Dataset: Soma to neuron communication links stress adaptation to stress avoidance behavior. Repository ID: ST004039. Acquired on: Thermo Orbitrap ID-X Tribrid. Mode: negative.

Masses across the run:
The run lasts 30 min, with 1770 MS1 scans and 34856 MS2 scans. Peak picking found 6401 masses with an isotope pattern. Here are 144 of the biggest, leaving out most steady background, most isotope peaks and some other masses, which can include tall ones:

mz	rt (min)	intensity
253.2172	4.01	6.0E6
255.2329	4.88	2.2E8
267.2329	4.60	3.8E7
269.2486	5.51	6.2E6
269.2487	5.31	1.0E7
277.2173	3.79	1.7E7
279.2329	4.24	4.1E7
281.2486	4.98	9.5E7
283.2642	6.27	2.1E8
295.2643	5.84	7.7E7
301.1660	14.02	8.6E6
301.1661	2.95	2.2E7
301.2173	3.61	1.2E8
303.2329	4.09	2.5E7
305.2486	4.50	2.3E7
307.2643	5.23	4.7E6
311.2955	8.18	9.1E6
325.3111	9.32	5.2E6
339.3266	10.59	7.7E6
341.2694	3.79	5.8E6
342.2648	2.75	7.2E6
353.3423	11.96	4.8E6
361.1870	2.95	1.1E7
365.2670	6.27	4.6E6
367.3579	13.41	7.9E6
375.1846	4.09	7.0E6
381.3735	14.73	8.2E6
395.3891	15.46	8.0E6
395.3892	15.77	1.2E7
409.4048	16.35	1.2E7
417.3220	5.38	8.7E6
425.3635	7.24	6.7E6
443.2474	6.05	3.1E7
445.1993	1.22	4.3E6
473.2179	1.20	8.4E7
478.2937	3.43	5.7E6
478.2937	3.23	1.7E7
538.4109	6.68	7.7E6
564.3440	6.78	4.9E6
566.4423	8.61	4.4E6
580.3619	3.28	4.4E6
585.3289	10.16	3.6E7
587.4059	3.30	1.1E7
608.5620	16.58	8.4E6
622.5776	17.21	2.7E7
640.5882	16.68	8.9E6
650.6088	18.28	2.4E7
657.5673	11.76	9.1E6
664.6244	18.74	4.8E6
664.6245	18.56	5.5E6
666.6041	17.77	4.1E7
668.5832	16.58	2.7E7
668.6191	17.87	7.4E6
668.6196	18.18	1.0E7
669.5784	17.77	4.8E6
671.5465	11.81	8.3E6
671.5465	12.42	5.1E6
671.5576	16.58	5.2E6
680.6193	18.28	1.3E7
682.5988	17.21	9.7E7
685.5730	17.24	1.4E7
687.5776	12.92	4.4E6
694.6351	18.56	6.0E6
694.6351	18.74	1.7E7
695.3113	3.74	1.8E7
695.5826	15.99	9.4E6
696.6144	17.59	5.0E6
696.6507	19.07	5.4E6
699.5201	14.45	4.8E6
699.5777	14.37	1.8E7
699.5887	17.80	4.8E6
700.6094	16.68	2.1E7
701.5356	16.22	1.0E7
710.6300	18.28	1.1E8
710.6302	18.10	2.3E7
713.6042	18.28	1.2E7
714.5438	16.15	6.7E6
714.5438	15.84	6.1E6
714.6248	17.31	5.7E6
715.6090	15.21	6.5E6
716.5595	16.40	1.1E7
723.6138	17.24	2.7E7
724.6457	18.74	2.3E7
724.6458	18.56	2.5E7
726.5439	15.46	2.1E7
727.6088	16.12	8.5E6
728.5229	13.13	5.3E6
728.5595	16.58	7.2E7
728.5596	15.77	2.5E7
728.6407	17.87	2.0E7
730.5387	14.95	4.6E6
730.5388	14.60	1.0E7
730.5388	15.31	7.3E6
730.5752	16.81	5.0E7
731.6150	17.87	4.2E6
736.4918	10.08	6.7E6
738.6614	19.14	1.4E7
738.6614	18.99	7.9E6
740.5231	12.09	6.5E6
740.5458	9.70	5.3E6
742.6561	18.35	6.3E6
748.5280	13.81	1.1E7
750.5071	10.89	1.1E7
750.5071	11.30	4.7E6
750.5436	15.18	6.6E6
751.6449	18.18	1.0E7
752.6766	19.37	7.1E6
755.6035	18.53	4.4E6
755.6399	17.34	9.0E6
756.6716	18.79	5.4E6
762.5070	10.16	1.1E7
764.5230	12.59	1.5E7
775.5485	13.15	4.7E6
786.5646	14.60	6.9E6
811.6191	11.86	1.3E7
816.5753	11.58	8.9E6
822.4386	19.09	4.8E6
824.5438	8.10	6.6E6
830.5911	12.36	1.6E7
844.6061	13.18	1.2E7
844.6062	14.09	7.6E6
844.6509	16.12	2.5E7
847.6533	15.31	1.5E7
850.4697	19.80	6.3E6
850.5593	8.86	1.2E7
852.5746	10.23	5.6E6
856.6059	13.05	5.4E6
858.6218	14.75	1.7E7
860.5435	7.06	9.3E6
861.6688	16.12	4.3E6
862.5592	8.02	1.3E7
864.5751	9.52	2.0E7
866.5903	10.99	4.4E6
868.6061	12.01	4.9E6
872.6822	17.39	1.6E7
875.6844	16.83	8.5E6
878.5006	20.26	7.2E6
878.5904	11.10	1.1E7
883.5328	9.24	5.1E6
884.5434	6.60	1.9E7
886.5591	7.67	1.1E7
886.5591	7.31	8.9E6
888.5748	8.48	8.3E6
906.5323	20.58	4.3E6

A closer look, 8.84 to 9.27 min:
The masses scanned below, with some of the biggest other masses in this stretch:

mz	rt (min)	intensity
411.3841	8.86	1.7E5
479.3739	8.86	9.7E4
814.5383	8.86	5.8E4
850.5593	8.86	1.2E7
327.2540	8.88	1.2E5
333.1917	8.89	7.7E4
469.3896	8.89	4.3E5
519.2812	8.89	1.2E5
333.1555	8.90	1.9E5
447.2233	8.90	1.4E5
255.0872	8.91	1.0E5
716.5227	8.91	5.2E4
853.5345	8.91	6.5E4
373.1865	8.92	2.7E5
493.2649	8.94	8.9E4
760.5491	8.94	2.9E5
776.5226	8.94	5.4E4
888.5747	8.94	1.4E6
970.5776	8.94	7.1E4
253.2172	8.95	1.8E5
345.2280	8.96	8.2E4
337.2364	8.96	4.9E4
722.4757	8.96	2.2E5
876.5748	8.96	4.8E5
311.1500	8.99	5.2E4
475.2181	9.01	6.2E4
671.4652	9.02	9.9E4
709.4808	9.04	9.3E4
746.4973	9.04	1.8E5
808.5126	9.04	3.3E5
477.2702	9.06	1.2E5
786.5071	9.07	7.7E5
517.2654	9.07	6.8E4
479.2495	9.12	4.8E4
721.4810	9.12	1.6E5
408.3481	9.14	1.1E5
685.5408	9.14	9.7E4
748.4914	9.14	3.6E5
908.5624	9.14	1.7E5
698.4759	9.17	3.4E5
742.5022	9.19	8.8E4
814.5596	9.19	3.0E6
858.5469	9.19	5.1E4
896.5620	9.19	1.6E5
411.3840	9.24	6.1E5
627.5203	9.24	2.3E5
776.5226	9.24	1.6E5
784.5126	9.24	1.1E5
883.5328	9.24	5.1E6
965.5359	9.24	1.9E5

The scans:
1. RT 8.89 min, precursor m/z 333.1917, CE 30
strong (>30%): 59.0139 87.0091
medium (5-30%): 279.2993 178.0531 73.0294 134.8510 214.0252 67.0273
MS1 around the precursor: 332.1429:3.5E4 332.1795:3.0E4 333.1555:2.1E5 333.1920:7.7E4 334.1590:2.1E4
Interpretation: Tentative composition C16H29O7-. This scan alone may not settle the call. Estimated probability 0.84. The spectrum may be mixed.

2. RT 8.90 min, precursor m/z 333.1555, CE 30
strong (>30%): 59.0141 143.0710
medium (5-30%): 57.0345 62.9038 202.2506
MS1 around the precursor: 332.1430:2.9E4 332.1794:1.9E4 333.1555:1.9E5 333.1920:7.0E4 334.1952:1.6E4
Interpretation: Tentative composition C15H25O8-. Estimated probability 0.54.

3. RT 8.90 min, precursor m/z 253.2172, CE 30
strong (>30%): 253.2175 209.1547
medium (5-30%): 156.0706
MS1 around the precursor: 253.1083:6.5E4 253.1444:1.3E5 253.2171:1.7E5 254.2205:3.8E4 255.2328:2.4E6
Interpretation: Ion formula C16H29O2-; adduct and structure open. This scan alone may not settle the call. Estimated probability 0.97. The spectrum may be mixed.

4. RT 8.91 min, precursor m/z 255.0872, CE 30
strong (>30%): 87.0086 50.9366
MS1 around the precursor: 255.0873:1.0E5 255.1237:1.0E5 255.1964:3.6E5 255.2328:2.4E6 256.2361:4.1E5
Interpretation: Ion formula C12H15O6-; adduct and structure open. This scan alone may not settle the call. Estimated probability 0.96. The spectrum may be mixed.

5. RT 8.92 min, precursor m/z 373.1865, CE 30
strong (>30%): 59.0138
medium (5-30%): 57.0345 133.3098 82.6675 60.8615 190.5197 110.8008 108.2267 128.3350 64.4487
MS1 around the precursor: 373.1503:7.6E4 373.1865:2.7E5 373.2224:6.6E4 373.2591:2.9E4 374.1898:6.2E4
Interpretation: Ion formula C18H29O8-; adduct and structure open. Estimated probability 0.98.

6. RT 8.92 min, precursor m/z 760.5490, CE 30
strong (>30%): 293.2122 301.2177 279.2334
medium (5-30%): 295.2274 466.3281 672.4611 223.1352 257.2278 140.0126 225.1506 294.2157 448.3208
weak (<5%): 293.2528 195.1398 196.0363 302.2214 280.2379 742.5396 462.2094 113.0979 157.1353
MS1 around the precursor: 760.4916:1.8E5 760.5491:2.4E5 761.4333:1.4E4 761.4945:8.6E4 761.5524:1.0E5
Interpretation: A weak lead: PE O-36:2;O2, C41H80NO9P, [M-H]-. Estimated probability 0.60.

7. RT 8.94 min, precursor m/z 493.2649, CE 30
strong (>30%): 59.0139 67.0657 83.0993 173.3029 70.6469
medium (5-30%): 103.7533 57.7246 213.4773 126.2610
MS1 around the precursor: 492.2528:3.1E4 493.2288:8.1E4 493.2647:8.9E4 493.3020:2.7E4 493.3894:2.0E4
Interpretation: Tentative composition C23H41O11-. Another ion of the same compound would help confirm this. Some main peaks are unassigned, so the spectrum may be mixed. The spectrum may be mixed.

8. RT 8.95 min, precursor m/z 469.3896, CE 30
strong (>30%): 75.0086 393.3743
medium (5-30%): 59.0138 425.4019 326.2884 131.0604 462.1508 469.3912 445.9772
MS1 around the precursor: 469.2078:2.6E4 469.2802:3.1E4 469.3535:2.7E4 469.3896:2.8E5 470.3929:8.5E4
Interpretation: Tentative formulas, best first: C28H53O5-, score 0.89. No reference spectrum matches.

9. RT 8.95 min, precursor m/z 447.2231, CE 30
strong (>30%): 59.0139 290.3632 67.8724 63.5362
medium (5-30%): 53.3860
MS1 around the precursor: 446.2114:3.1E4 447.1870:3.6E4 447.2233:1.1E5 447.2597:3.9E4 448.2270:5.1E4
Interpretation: Ion formula C21H35O10-; adduct and structure open. This scan alone may not settle the call. Some main peaks are unassigned, so the spectrum may be mixed.

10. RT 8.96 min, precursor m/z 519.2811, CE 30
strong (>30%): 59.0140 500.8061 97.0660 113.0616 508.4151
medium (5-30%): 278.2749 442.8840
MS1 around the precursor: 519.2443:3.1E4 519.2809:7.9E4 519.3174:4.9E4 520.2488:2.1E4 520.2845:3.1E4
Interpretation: Tentative composition C25H43O11-. Another ion of the same compound would help confirm this. Estimated probability 0.64. The spectrum may be mixed.

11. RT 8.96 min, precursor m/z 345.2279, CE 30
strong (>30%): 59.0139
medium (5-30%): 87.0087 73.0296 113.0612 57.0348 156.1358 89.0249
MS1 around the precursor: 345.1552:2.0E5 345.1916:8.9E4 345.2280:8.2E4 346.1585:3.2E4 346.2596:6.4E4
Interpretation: Tentative composition C18H33O6-. Estimated probability 0.85. The spectrum may be mixed.

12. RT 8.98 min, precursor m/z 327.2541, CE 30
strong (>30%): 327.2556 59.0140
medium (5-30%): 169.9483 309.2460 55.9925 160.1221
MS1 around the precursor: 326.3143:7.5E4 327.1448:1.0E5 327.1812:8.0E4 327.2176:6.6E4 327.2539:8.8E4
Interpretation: Ion formula C19H35O4-; adduct and structure open. The spectrum may be mixed.

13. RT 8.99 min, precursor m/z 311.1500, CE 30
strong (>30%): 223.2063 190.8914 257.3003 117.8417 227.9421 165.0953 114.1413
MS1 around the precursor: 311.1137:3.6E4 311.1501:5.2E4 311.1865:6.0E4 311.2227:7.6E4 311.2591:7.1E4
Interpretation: Tentative composition C16H23O6-. Another ion of the same compound would help confirm this. The spectrum may be mixed.

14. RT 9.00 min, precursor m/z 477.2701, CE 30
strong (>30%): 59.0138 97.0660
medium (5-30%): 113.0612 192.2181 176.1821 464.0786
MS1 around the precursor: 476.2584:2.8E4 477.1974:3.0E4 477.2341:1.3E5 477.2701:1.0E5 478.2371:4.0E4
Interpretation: Tentative composition C23H41O10-. Another ion of the same compound would help confirm this. Estimated probability 0.86. The spectrum may be mixed.

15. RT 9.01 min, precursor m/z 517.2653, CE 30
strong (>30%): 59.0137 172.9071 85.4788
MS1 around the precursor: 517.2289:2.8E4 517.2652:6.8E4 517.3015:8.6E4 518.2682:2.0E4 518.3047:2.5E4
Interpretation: Tentative composition C25H41O11-. This scan alone may not settle the call. Estimated probability 0.77. The spectrum may be mixed.

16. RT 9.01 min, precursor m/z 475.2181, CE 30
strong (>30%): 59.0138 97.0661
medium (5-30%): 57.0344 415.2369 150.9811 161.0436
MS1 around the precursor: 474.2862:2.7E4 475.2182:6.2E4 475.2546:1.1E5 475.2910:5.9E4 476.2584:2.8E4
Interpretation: Tentative composition C22H35O11-. Another ion of the same compound would help confirm this. Estimated probability 0.69. The spectrum may be mixed.

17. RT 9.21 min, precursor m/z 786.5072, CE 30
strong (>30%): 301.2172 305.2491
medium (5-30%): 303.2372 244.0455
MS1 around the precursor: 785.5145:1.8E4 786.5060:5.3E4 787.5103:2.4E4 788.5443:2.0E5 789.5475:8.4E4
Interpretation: Likely the lipid PE 40:8 (C45H74NO8P, [M-H]-). Estimated probability 0.89.

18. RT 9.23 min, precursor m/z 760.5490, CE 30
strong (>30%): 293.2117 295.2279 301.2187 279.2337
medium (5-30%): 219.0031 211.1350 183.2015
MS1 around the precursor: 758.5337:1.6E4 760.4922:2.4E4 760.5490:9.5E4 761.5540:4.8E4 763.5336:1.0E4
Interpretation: A weak lead: PE O-36:2;O2, C41H80NO9P, [M-H]-. Estimated probability 0.59.

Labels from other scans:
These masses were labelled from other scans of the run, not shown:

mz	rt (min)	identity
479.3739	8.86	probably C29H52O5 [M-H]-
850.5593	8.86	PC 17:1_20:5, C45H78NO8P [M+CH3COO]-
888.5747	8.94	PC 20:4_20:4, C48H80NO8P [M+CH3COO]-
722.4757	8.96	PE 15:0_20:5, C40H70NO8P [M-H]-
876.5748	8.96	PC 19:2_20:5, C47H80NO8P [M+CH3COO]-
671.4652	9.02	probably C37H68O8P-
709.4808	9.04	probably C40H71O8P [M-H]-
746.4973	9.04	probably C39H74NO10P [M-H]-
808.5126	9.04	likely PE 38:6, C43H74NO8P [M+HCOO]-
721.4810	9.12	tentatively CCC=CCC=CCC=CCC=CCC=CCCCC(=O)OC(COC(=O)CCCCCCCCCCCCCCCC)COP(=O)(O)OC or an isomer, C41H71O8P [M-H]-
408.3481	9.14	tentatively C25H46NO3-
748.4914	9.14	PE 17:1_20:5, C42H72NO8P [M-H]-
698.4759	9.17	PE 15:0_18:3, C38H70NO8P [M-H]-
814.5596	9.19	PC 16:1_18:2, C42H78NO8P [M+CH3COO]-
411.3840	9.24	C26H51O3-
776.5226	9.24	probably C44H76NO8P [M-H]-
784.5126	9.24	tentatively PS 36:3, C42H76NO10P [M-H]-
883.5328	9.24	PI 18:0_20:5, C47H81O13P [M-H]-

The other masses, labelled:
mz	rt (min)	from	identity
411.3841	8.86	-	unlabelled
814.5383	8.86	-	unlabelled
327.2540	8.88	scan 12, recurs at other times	probably C19H35O4- (the spectrum may be mixed) (perhaps background, or a peak's tail)
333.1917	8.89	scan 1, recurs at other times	tentatively C16H29O7- (the spectrum may be mixed) (perhaps background, or a peak's tail)
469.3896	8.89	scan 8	unlabelled
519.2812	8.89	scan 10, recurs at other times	tentatively C25H43O11- (the spectrum may be mixed) (perhaps background, or a peak's tail)
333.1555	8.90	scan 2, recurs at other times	tentatively C15H25O8- (perhaps background, or a peak's tail)
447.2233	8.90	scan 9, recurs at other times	probably C21H35O10- (the spectrum may be mixed) (perhaps background, or a peak's tail)
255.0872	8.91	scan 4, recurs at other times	probably C12H15O6- (the spectrum may be mixed) (perhaps background, or a peak's tail)
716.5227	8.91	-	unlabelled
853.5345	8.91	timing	probably [M+NO3]- of the molecule that gives 850.5593 (PC 17:1_20:5)
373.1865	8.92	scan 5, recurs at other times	C18H29O8- (perhaps background, or a peak's tail)
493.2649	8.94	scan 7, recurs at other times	tentatively C23H41O11- (the spectrum may be mixed) (perhaps background, or a peak's tail)
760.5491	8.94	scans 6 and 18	tentatively PE O-36:2;O2, C41H80NO9P [M-H]-
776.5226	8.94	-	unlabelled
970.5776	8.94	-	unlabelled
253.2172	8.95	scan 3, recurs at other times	probably C16H29O2- (the spectrum may be mixed) (perhaps background, or a peak's tail)
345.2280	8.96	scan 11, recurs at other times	tentatively C18H33O6- (the spectrum may be mixed) (perhaps background, or a peak's tail)
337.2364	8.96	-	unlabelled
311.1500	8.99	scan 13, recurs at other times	tentatively C16H23O6- (the spectrum may be mixed) (perhaps background, or a peak's tail)
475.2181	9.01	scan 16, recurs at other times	tentatively C22H35O11- (the spectrum may be mixed) (perhaps background, or a peak's tail)
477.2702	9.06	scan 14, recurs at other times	tentatively C23H41O10- (the spectrum may be mixed) (perhaps background, or a peak's tail)
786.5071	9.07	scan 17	likely PE 40:8, C45H74NO8P [M-H]-
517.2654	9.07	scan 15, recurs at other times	tentatively C25H41O11- (the spectrum may be mixed) (perhaps background, or a peak's tail)
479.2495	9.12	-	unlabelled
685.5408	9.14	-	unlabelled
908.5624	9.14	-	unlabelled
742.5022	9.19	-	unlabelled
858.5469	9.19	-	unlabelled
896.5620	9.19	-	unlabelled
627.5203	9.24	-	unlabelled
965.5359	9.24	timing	probably [M-H+CH3COONa]- of the molecule that gives 883.5328 (PI 18:0_20:5)

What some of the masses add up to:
- At 8.86 min, 2 masses probably come from one molecule, PC 17:1_20:5 (C45H78NO8P): 850.5593 [M+CH3COO]- and 853.5345 [M+NO3]-.
- At 9.24 min, 2 masses probably come from one molecule, PI 18:0_20:5 (C47H81O13P): 883.5328 [M-H]- and 965.5359 [M-H+CH3COONa]-.